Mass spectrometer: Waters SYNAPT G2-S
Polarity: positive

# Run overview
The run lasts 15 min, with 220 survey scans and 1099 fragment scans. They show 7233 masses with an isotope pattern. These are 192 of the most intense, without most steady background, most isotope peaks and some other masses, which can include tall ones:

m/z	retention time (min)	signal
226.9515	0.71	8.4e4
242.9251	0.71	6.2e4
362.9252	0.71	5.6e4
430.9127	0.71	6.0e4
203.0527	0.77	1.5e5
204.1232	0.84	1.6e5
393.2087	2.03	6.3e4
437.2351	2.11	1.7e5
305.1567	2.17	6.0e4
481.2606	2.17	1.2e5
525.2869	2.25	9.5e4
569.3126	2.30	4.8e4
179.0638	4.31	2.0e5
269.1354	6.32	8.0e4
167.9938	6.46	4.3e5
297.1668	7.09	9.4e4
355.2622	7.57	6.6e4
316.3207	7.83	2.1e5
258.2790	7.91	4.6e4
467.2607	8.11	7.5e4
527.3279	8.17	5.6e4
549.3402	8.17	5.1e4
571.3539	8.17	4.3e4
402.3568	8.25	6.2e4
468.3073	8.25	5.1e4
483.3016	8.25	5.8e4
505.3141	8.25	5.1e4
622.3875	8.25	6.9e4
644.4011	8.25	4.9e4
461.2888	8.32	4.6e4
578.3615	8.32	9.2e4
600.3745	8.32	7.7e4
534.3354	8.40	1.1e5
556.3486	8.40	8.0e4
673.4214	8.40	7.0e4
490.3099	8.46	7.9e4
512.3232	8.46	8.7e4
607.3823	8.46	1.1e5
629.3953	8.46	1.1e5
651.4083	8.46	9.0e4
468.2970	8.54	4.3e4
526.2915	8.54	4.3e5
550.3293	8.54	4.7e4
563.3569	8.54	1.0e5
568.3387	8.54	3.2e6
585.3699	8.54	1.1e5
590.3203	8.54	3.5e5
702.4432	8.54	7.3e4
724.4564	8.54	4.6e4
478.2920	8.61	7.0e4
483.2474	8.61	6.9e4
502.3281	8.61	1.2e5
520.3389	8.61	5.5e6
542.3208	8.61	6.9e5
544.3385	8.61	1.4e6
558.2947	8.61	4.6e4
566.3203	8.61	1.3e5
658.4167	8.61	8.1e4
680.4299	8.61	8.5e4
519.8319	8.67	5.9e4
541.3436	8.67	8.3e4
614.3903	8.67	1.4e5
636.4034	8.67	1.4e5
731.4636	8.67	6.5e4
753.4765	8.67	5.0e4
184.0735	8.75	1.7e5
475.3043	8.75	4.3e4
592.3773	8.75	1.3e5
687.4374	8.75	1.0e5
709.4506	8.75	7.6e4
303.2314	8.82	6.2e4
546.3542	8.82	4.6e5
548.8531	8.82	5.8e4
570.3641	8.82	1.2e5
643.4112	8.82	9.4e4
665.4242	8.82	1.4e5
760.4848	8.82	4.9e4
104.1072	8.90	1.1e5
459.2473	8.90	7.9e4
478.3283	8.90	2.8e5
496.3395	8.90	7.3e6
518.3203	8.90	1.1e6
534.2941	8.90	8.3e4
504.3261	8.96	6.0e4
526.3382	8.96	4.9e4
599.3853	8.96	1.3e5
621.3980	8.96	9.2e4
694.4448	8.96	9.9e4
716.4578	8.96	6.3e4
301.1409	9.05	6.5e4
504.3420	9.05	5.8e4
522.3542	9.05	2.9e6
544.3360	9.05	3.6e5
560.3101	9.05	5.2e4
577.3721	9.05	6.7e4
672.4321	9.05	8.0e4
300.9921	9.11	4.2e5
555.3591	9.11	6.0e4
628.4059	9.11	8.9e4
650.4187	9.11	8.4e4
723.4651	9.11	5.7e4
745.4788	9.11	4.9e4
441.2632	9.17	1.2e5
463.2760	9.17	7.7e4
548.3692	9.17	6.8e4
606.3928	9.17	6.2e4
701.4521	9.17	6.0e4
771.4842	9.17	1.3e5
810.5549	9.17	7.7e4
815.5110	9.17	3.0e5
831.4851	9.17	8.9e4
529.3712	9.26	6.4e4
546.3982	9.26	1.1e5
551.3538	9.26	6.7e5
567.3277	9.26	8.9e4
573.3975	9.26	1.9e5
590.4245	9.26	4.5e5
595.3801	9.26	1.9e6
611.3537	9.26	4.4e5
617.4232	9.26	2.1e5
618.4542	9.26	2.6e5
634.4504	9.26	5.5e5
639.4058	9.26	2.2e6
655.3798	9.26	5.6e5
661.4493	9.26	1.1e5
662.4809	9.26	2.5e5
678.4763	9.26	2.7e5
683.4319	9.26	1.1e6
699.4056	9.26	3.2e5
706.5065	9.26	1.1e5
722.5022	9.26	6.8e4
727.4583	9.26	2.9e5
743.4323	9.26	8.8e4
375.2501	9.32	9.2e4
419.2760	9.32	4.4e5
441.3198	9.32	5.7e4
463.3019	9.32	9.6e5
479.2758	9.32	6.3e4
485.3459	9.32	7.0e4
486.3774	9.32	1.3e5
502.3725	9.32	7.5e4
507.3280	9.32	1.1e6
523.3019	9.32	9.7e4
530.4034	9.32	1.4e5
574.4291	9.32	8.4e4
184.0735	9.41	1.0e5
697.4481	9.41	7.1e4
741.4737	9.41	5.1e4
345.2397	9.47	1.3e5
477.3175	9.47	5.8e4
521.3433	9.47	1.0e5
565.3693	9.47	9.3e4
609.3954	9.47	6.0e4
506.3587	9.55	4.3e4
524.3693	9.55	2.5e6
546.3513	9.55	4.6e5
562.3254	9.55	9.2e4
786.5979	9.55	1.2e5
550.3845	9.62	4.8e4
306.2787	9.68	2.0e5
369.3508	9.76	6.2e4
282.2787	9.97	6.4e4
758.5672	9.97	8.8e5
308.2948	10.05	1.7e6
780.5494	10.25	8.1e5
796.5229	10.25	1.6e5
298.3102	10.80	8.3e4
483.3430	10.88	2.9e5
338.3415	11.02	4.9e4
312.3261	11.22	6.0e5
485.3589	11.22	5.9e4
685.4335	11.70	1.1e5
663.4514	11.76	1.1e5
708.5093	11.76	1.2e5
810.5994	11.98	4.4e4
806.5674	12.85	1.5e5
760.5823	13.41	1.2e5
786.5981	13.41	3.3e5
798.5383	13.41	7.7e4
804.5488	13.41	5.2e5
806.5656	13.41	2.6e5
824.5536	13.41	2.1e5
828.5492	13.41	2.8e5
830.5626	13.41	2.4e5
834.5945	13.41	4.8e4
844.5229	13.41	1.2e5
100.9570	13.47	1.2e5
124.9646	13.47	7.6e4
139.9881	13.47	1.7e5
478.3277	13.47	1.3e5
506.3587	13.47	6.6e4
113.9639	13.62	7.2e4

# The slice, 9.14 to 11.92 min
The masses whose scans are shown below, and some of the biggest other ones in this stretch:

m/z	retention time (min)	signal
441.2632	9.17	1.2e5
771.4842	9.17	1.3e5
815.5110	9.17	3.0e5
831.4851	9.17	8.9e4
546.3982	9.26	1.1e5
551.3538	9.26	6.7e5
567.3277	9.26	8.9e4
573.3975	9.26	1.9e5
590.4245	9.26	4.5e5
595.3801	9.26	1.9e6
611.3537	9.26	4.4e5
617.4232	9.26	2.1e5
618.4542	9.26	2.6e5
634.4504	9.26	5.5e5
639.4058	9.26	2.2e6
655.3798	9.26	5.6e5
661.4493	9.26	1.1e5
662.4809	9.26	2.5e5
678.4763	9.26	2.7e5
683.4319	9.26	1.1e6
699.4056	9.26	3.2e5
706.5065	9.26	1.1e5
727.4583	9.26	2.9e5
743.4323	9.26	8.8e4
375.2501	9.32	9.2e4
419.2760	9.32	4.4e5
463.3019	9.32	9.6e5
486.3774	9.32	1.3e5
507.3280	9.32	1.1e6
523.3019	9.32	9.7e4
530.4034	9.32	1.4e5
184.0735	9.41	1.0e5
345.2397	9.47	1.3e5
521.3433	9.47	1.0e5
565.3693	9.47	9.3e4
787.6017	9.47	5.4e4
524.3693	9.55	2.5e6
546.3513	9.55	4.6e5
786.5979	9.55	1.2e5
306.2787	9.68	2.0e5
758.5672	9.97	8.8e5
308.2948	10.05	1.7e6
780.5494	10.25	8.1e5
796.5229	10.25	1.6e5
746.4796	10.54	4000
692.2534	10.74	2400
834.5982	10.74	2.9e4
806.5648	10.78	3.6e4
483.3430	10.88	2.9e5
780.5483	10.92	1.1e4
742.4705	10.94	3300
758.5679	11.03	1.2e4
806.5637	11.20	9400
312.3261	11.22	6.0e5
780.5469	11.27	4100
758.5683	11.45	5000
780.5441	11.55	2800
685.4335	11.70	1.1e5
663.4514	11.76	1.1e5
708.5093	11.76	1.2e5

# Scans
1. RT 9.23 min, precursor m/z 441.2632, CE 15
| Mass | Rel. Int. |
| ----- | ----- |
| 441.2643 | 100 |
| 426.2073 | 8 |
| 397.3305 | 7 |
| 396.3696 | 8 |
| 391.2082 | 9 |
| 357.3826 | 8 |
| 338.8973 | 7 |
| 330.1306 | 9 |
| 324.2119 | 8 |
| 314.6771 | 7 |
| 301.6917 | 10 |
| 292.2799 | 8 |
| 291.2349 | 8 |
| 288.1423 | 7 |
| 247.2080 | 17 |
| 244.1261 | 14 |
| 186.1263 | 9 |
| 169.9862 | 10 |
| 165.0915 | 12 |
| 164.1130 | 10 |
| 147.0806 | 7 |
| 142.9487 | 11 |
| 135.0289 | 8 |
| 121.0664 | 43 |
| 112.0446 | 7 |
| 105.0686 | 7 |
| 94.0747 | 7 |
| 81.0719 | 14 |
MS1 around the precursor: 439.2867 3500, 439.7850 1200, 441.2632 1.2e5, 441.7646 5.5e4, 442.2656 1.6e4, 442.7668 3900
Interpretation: Ion formula probably C27H37O5+.

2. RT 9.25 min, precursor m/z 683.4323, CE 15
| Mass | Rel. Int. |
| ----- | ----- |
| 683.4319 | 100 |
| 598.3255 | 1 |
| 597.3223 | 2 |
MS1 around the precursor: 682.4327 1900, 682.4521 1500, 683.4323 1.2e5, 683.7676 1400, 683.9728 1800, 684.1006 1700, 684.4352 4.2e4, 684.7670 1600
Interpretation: Ion formula probably C35H64NaO11+. This ion alone may not settle the call.

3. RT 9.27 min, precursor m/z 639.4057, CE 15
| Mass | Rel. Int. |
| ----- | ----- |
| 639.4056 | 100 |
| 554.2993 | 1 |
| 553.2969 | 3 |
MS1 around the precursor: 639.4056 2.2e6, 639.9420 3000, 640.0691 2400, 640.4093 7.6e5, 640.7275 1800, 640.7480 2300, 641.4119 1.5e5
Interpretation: Ion formula probably C33H60NaO10+. A better scan would help confirm this. Estimated probability 0.70.
Annotated peaks:
  m/z 639.4056 precursor
  m/z 553.2969 C27H46NaO10+ (loss of C6H14)

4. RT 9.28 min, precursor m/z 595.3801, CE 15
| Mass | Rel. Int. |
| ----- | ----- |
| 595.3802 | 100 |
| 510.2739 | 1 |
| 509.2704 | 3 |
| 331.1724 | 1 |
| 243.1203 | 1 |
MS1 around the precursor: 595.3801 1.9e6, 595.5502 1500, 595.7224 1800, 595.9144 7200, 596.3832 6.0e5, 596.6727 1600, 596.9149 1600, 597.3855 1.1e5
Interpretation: Ion formula probably C31H56NaO9+. Estimated probability 0.52.
Annotated peaks:
  m/z 595.3802 precursor
  m/z 509.2704 C25H42NaO9+ (loss of C6H14)
  m/z 331.1724 C14H28NaO7+
  m/z 243.1203 C10H20NaO5+
Chance of each structure for C31H56O9 [M+Na]+:
  CCCCCCC(C)(C)c1ccc(OCCOCCOCCOCCOCCOCCOCCOCCO)cc1 (0.06)
  COCCOCCOCCOCCOCCOCCOCCOCCOc1ccc(C(C)(C)CC(C)(C)C)cc1 (in silico) (0.04)
  not listed (0.90)

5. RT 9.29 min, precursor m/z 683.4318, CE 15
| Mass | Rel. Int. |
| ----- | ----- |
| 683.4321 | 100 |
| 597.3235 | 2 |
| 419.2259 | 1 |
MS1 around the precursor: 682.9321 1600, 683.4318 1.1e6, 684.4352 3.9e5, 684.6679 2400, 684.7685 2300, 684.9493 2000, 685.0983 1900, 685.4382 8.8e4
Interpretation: Ion formula probably C35H64NaO11+. This ion alone may not settle the call. Estimated probability 0.72.
Annotated peaks:
  m/z 683.4321 precursor
  m/z 597.3235 C29H50NaO11+ (loss of C6H14)
  m/z 419.2259 C18H36NaO9+

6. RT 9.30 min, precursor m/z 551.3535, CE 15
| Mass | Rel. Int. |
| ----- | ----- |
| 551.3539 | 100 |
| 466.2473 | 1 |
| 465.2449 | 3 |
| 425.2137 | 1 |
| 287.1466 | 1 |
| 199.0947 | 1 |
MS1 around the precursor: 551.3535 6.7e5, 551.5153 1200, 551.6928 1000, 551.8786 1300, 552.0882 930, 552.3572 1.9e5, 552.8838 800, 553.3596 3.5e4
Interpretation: Ion formula probably C29H52NaO8+. Estimated probability 0.55.
Annotated peaks:
  m/z 551.3539 precursor
  m/z 465.2449 C23H38NaO8+ (loss of C6H14)
  m/z 425.2137 C20H34NaO8+ (loss of C9H18)
  m/z 287.1466 C12H24NaO6+
  m/z 199.0947 C8H16NaO4+

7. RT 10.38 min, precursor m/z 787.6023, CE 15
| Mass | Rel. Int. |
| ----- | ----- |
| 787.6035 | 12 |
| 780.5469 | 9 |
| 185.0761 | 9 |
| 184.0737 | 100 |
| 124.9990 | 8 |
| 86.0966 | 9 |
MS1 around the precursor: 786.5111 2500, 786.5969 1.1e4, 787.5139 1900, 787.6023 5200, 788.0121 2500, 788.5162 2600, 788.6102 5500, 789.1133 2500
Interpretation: Ion formula probably C44H85NO8P+. What was isolated is the M+1 isotope of that ion. Estimated probability 0.88. The spectrum may be mixed.

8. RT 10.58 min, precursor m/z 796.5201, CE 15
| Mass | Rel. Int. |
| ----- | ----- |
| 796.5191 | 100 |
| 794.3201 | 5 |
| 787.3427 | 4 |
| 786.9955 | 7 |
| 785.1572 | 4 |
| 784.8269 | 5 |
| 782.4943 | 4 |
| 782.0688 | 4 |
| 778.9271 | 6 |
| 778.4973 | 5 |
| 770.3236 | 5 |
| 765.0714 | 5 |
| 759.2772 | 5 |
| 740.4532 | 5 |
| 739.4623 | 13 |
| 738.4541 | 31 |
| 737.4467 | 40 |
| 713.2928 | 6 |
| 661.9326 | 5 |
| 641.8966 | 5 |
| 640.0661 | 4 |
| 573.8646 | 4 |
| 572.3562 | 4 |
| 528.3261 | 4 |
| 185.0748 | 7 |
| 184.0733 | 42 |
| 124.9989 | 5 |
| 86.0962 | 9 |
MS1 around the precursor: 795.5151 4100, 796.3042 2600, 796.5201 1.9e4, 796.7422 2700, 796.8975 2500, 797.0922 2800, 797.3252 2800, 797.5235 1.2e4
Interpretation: Losses from the precursor: C3H9N to 737.4467. The spectrum may be mixed.

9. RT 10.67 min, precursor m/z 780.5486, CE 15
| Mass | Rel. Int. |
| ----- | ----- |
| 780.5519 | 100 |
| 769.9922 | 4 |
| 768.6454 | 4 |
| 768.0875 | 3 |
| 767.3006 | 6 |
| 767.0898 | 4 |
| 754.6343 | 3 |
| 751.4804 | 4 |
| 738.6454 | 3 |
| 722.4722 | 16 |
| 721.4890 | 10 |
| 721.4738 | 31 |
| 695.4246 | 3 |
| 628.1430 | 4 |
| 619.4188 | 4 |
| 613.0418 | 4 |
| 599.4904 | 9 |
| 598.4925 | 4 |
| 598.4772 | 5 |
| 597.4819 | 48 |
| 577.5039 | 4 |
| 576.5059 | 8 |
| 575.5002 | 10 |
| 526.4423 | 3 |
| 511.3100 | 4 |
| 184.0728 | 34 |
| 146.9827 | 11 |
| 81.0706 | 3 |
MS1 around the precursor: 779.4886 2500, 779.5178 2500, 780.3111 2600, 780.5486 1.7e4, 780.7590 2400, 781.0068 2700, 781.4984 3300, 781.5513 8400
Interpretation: Lipid PC 34:2 (C42H80NO8P, [M+Na]+); chains and positions are not fixed. This ion alone may not settle the call. Estimated probability 0.91.
Annotated peaks:
  m/z 780.5519 precursor
  m/z 722.4722 C38H70NNaO8P+ (loss of C4H10)
  m/z 598.4925 C33H70NNaO4P+ (loss of C9H10O4)
  m/z 575.5002 C35H68NaO4+
  m/z 526.4423 C31H61NO3P+
  m/z 146.9827 C2H5NaO4P+
  m/z 81.0706 C6H9+

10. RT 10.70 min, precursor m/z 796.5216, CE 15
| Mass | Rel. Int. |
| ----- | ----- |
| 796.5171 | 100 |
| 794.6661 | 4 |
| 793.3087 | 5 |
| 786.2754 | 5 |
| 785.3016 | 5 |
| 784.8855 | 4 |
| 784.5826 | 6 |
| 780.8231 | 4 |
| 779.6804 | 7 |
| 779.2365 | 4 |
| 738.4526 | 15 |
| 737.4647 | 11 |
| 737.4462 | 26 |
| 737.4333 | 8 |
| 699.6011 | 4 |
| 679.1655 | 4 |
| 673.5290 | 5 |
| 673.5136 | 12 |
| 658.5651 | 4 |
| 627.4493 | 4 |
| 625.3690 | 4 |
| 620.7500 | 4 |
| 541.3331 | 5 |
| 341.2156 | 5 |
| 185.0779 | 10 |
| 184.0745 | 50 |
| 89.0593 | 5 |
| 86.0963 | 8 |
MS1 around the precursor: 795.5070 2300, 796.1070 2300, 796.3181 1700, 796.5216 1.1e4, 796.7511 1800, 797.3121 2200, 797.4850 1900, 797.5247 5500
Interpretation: Comes out with scan 9, and the two masses fit one molecule, C42H80NO8P, as [M+Na]+ there and [M+K]+ here. Without that clue: No confident match or formula. The spectrum may be mixed.

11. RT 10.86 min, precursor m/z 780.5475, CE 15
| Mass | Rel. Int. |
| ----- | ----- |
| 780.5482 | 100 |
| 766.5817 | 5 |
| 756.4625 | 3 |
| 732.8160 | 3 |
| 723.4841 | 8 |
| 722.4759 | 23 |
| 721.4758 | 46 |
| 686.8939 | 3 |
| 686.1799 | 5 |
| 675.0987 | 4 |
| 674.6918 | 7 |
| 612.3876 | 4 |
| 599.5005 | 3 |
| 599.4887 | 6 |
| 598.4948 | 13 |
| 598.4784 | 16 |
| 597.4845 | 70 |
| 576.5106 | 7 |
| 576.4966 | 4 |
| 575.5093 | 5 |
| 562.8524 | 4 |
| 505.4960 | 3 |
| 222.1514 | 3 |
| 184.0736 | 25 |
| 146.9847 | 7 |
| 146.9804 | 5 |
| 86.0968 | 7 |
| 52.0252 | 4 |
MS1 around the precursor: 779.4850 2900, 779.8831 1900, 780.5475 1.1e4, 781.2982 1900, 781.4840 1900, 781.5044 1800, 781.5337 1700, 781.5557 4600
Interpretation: Probably PC 34:2, C42H80NO8P, as [M+Na]+. Estimated probability 0.89. The spectrum may be mixed.
Annotated peaks:
  m/z 780.5482 precursor
  m/z 723.4841 C38H71NNaO8P+•
  m/z 722.4759 C38H70NNaO8P+ (loss of C4H10)
  m/z 721.4758 C39H71NaO8P+ (loss of C3H9N)
  m/z 576.4966 C34H67NNaO4+
  m/z 505.4960 C32H66NaO2+
  m/z 146.9847 C4H4O4P+
  m/z 86.0968 C5H12N+

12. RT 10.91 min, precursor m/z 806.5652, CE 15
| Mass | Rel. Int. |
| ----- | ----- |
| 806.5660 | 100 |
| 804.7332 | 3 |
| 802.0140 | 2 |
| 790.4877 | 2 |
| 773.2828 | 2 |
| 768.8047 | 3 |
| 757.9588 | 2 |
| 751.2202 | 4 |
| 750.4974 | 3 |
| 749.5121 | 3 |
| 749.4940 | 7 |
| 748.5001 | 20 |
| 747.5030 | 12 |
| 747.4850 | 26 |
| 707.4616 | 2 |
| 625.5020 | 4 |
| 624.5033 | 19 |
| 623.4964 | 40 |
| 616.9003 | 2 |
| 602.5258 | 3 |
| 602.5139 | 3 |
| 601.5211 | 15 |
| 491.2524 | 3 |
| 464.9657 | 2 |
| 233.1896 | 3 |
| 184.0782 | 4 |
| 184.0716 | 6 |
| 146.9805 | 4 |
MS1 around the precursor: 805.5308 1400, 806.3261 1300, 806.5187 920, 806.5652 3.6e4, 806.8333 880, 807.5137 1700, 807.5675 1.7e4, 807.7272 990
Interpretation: Ion formula probably C44H82NNaO8P+. Estimated probability 0.74.
Annotated peaks:
  m/z 806.5660 precursor
  m/z 749.5121 C41H75NaO8P+ (loss of C3H7N)
  m/z 748.5001 C41H74NaO8P+•
  m/z 707.4616 C38H69NaO8P+ (loss of C6H13N)
  m/z 491.2524 C25H41NaO6P+
  m/z 233.1896 C16H25O+

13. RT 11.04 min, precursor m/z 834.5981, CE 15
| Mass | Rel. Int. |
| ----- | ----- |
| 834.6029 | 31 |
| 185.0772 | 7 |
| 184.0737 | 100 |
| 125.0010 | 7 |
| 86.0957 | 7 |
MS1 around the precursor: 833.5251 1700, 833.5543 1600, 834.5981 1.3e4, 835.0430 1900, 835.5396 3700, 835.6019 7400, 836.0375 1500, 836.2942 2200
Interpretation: Probably PC 40:6, C48H84NO8P, as [M+H]+. A better scan would help confirm this. Estimated probability 0.71. The spectrum may be mixed.
Annotated peaks:
  m/z 834.6029 precursor
  m/z 184.0737 C5H15NO4P+
  m/z 125.0010 C2H6O4P+
  m/z 86.0957 C5H12N+

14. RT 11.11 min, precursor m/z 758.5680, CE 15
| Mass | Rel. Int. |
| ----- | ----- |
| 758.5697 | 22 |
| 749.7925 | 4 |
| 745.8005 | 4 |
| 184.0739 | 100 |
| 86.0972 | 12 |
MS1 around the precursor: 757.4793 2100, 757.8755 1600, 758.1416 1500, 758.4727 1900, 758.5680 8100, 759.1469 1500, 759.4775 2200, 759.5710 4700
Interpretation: C42H81NO8P+; most likely C42H80NO8P as [M+H]+. No structure assigned. Estimated probability 0.96. The spectrum may be mixed.
Annotated peaks:
  m/z 758.5697 precursor
  m/z 184.0739 C5H15NO4P+
  m/z 86.0972 C5H12N+

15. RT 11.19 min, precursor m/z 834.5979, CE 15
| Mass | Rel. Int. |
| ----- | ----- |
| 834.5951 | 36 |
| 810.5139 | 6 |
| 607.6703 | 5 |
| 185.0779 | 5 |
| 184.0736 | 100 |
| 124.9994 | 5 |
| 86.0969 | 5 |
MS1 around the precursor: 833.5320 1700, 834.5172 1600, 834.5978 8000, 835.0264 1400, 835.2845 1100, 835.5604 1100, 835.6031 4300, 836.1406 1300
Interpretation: Probably PC 40:6, C48H84NO8P, as [M+H]+. A better scan would help confirm this. Estimated probability 0.71. The spectrum may be mixed.
Annotated peaks:
  m/z 834.5951 precursor
  m/z 184.0736 C5H15NO4P+
  m/z 124.9994 C2H6O4P+
  m/z 86.0969 C5H12N+

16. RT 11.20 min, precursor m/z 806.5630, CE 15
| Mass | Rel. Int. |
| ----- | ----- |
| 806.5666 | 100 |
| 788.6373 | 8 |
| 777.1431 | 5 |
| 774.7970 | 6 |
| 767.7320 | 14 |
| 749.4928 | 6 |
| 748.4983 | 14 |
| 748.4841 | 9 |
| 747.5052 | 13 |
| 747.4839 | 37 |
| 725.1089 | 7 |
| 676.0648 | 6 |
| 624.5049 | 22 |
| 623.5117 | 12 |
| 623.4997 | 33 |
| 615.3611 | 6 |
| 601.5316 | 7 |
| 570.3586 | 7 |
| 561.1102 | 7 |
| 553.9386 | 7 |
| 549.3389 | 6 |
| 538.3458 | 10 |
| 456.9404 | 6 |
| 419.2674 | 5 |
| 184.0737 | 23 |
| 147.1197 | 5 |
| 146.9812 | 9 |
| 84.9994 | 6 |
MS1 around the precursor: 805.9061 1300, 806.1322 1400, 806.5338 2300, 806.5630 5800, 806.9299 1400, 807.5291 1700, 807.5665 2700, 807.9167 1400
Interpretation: Ion formula probably C46H81NO8P+. A better scan would help confirm this. The spectrum may be mixed.

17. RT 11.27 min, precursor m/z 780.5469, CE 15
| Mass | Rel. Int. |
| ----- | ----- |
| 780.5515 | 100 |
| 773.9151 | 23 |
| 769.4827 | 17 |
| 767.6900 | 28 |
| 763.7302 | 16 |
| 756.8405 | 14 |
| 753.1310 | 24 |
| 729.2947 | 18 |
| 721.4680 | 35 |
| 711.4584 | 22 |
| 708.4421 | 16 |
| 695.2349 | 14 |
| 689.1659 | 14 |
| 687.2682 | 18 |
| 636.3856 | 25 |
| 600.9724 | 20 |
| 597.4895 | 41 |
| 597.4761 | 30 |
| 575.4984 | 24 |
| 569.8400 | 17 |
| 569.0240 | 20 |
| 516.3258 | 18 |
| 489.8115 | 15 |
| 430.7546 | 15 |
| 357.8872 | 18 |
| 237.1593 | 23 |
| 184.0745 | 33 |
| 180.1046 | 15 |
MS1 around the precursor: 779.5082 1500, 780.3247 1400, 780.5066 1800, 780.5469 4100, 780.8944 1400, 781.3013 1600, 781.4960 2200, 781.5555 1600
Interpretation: Ion formula probably C42H80NNaO8P+. A better scan would help confirm this. The spectrum may be mixed.

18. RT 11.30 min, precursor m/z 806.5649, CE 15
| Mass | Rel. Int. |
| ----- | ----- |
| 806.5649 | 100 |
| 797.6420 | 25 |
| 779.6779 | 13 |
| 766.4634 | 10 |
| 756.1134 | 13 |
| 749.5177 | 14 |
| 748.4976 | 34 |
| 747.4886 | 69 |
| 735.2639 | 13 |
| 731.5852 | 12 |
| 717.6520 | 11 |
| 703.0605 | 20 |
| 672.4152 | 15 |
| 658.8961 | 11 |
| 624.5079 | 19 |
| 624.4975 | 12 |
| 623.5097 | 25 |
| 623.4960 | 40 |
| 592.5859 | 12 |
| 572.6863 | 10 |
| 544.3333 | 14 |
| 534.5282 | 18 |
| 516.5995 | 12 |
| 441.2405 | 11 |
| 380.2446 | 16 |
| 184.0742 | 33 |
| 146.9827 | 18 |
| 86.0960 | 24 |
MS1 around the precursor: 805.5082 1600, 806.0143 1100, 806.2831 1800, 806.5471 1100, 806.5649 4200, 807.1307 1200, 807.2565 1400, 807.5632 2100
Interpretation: Ion formula probably C44H82NNaO8P+. The spectrum may be mixed.

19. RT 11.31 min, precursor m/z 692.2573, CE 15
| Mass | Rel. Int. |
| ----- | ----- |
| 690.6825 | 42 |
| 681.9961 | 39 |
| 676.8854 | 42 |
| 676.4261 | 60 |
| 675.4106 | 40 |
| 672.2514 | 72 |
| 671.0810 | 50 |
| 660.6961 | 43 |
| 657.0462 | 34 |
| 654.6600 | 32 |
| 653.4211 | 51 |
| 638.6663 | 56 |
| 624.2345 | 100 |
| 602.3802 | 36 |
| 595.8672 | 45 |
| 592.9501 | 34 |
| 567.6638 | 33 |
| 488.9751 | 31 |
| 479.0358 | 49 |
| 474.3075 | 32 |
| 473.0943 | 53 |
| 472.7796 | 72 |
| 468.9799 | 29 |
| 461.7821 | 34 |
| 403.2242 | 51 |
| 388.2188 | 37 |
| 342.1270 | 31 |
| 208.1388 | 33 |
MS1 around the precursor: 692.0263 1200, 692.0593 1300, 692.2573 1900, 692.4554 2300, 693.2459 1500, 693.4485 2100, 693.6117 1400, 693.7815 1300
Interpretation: Losses from the precursor: HF to 672.2514. The spectrum may be mixed.

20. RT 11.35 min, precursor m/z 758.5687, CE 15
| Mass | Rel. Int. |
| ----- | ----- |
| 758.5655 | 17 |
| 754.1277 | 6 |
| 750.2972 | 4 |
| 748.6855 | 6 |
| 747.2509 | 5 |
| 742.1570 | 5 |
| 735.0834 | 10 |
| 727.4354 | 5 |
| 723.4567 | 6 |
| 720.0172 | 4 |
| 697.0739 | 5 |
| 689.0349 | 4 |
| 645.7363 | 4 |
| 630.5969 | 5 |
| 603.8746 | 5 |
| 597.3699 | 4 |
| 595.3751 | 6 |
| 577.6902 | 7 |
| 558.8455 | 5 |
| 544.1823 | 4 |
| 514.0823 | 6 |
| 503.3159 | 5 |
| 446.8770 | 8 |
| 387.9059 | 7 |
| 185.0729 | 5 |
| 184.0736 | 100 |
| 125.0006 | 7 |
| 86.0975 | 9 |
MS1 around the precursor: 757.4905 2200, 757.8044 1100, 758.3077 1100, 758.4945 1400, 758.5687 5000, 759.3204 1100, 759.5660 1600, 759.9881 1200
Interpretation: C42H81NO8P+; most likely C42H80NO8P as [M+H]+. No structure assigned. Estimated probability 0.81. The spectrum may be mixed.
Annotated peaks:
  m/z 758.5655 precursor
  m/z 503.3159 C26H48O7P+
  m/z 184.0736 C5H15NO4P+
  m/z 125.0006 C2H6O4P+
  m/z 86.0975 C5H12N+

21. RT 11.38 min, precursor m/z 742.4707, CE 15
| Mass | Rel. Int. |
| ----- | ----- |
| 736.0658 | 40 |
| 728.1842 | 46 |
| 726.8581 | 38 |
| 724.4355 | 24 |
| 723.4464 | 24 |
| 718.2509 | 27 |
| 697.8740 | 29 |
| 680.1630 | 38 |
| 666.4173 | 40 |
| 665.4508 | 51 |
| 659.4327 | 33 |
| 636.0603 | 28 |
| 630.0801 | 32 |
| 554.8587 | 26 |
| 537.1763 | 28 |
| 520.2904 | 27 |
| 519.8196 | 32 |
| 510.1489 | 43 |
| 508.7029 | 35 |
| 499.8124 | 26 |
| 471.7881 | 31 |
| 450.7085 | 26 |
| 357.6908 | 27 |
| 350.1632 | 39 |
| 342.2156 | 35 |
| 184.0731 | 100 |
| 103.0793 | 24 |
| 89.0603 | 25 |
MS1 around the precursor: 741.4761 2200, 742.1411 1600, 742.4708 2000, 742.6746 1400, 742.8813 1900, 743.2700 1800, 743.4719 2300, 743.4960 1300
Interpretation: Not annotated. The spectrum may be mixed.

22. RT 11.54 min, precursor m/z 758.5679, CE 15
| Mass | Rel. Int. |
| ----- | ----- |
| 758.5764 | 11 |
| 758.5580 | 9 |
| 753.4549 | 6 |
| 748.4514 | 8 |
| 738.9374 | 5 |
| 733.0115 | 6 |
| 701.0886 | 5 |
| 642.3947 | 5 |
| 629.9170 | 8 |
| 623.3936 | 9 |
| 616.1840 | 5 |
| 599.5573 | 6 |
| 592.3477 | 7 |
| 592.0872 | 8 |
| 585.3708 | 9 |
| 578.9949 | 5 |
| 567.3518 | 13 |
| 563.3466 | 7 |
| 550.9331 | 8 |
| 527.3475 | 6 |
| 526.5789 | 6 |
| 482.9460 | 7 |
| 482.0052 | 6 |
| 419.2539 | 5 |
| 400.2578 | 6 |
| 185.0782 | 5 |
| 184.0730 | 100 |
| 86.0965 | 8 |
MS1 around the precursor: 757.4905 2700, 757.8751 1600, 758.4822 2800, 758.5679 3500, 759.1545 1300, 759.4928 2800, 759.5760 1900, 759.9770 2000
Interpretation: C42H81NO8P+; most likely C42H80NO8P as [M+H]+. No structure assigned. Estimated probability 0.78. The spectrum may be mixed.
Annotated peaks:
  m/z 758.5764 precursor
  m/z 184.0730 C5H15NO4P+
  m/z 86.0965 C5H12N+

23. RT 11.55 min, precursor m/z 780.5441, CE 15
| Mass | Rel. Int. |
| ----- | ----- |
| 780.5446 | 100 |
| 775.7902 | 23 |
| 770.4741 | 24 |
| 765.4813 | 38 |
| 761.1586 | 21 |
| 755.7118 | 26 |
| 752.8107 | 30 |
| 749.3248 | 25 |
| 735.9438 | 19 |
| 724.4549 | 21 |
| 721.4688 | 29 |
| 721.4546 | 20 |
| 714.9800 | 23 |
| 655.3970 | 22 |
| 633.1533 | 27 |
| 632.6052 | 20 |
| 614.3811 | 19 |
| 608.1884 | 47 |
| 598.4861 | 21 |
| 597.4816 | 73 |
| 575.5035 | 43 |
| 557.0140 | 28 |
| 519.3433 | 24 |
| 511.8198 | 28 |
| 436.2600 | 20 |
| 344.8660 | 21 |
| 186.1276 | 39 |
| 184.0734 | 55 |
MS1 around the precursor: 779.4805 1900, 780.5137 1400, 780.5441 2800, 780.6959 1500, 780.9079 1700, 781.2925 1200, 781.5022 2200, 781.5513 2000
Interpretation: Ion formula probably C44H77NO8P+. What was isolated is the M+2 isotope of that ion. The spectrum may be mixed.

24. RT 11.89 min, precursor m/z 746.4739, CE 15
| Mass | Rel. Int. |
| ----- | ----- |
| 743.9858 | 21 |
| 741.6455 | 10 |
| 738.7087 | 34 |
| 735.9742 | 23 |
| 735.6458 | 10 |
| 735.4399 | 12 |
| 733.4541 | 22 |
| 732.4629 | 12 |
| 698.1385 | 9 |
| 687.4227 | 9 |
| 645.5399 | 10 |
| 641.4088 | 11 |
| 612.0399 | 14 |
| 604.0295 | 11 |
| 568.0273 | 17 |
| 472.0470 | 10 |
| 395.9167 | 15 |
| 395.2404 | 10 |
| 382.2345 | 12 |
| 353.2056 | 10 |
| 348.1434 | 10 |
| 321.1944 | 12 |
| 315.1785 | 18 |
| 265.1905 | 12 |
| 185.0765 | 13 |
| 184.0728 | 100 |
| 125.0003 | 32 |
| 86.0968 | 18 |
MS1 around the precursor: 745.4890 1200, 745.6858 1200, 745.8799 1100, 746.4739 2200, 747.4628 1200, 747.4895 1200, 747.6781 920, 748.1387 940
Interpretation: Probably PC 34:8, C42H68NO8P, as [M+H]+. The spectrum may be mixed.

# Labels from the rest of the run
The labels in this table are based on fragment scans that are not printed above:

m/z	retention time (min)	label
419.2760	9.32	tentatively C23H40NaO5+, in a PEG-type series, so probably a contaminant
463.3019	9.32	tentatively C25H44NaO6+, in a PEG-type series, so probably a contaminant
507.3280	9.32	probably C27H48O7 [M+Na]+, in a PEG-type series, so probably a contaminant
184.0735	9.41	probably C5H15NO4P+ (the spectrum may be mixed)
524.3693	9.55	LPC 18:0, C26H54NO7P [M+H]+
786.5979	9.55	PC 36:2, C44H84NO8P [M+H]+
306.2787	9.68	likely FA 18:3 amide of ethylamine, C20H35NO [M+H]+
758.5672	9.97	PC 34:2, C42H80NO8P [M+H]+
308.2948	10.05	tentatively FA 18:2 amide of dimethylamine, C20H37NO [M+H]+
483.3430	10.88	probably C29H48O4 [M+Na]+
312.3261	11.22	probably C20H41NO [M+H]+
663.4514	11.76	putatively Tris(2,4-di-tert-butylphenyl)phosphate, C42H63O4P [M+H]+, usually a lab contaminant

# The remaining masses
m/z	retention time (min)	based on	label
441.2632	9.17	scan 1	tentatively C27H37O5+
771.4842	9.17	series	likely an ethoxylated polymer, in a series with steps of C2H4O
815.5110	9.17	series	likely an ethoxylated polymer, in a series with steps of C2H4O
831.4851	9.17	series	likely an ethoxylated polymer, in a series with steps of C2H4O
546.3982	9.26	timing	probably [M+NH4]+ of the molecule that gives 551.3538 (tentatively C29H52O8), in a PEG-type series, so probably a contaminant
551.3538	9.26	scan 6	tentatively C29H52NaO8+, which with 546.3982 and 567.3277 fits [M+Na]+ of C29H52O8, in a PEG-type series, so probably a contaminant
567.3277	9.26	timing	probably [M+K]+ of the molecule that gives 551.3538 (tentatively C29H52O8), in a PEG-type series, so probably a contaminant
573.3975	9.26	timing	probably [M+H]+ of the molecule that gives 595.3801 (tentatively C31H56O9), in a PEG-type series, so probably a contaminant
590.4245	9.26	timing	probably [M+NH4]+ of the molecule that gives 595.3801 (tentatively C31H56O9), in a PEG-type series, so probably a contaminant
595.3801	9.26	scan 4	tentatively C31H56NaO9+, which with 573.3975, 590.4245 and 611.3537 fits [M+Na]+ of C31H56O9, in a PEG-type series, so probably a contaminant
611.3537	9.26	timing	probably [M+K]+ of the molecule that gives 595.3801 (tentatively C31H56O9), in a PEG-type series, so probably a contaminant
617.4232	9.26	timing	probably [M+H]+ of the molecule that gives 639.4058 (tentatively C33H60O10), in a PEG-type series, so probably a contaminant
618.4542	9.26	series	likely an ethoxylated polymer, in a series with steps of C2H4O
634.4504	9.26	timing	probably [M+NH4]+ of the molecule that gives 639.4058 (tentatively C33H60O10), in a PEG-type series, so probably a contaminant
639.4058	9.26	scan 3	tentatively C33H60NaO10+, which with 617.4232, 634.4504 and 655.3798 fits [M+Na]+ of C33H60O10, in a PEG-type series, so probably a contaminant
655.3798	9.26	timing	probably [M+K]+ of the molecule that gives 639.4058 (tentatively C33H60O10), in a PEG-type series, so probably a contaminant
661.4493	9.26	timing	probably [M+H]+ of the molecule that gives 683.4319 (tentatively C35H64O11), in a PEG-type series, so probably a contaminant
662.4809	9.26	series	likely an ethoxylated polymer, in a series with steps of C2H4O
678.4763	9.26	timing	probably [M+NH4]+ of the molecule that gives 683.4319 (tentatively C35H64O11), in a PEG-type series, so probably a contaminant
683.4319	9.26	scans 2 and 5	tentatively C35H64NaO11+, which with 661.4493, 678.4763 and 699.4056 fits [M+Na]+ of C35H64O11, in a PEG-type series, so probably a contaminant
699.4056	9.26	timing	probably [M+K]+ of the molecule that gives 683.4319 (tentatively C35H64O11), in a PEG-type series, so probably a contaminant
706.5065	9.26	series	likely an ethoxylated polymer, in a series with steps of C2H4O
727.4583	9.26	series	likely an ethoxylated polymer, in a series with steps of C2H4O
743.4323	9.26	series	likely an ethoxylated polymer, in a series with steps of C2H4O
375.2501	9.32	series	likely an ethoxylated polymer, in a series with steps of C2H4O
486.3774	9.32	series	likely an ethoxylated polymer, in a series with steps of C2H4O
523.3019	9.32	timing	probably [M+K]+ of the molecule that gives 507.3280 (C27H48O7), in a PEG-type series, so probably a contaminant
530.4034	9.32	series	likely an ethoxylated polymer, in a series with steps of C2H4O
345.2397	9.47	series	likely an ethoxylated polymer, in a series with steps of C2H4O
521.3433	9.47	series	likely an ethoxylated polymer, in a series with steps of C2H4O
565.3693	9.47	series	likely an ethoxylated polymer, in a series with steps of C2H4O
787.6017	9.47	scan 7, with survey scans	probably an isotope peak of 786.5979
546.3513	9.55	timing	probably [M+Na]+ of the molecule that gives 524.3693 (LPC 18:0)
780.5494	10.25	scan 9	likely PC 34:2, C42H80NO8P [M+Na]+
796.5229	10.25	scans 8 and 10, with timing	probably [M+K]+ of the molecule that gives 780.5494 (likely PC 34:2)
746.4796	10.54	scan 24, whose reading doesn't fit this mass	unknown
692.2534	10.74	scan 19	unknown
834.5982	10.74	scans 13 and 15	likely PC 40:6, C48H84NO8P [M+H]+ (the spectrum may be mixed)
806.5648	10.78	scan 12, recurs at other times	tentatively C44H82NNaO8P+ (perhaps background, or a peak's tail)
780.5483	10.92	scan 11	likely PC 34:2, C42H80NO8P [M+Na]+ (the spectrum may be mixed)
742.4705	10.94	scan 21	unknown
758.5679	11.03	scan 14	probably C42H80NO8P [M+H]+ (the spectrum may be mixed)
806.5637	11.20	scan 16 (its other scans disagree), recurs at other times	tentatively C46H81NO8P+ (the spectrum may be mixed) (perhaps background, or a peak's tail)
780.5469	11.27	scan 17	tentatively C42H80NNaO8P+ (the spectrum may be mixed)
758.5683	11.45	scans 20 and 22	probably C42H80NO8P [M+H]+ (the spectrum may be mixed)
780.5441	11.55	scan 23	perhaps an isotope peak of C44H77NO8P+
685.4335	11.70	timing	probably [M+Na]+ of the molecule that gives 663.4514 (putatively Tris(2,4-di-tert-butylphenyl)phosphate), usually a lab contaminant
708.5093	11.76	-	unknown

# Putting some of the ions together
- At 9.26 min, 4 masses probably come from one molecule, C33H60O10, in a PEG-type series, so probably a contaminant: 639.4058 [M+Na]+, 617.4232 [M+H]+, 634.4504 [M+NH4]+ and 655.3798 [M+K]+.
- At 9.26 min, 4 masses probably come from one molecule, C31H56O9, in a PEG-type series, so probably a contaminant: 595.3801 [M+Na]+, 573.3975 [M+H]+, 590.4245 [M+NH4]+ and 611.3537 [M+K]+.
- At 9.26 min, 4 masses probably come from one molecule, C35H64O11, in a PEG-type series, so probably a contaminant: 683.4319 [M+Na]+, 661.4493 [M+H]+, 678.4763 [M+NH4]+ and 699.4056 [M+K]+.
- At 9.26 min, 3 masses probably come from one molecule, C29H52O8, in a PEG-type series, so probably a contaminant: 551.3538 [M+Na]+, 546.3982 [M+NH4]+ and 567.3277 [M+K]+.
- At 9.32 min, 2 masses probably come from one molecule, C27H48O7, in a PEG-type series, so probably a contaminant: 507.3280 [M+Na]+ and 523.3019 [M+K]+.
- At 9.55 min, 2 masses probably come from one molecule, LPC 18:0 (C26H54NO7P): 524.3693 [M+H]+ and 546.3513 [M+Na]+.
- At 10.25 min, 2 masses probably come from one molecule, likely PC 34:2 (C42H80NO8P): 780.5494 [M+Na]+ and 796.5229 [M+K]+.
- At 11.76 min, 2 masses probably come from one molecule, putatively Tris(2,4-di-tert-butylphenyl)phosphate (C42H63O4P), usually a lab contaminant: 663.4514 [M+H]+ and 685.4335 [M+Na]+.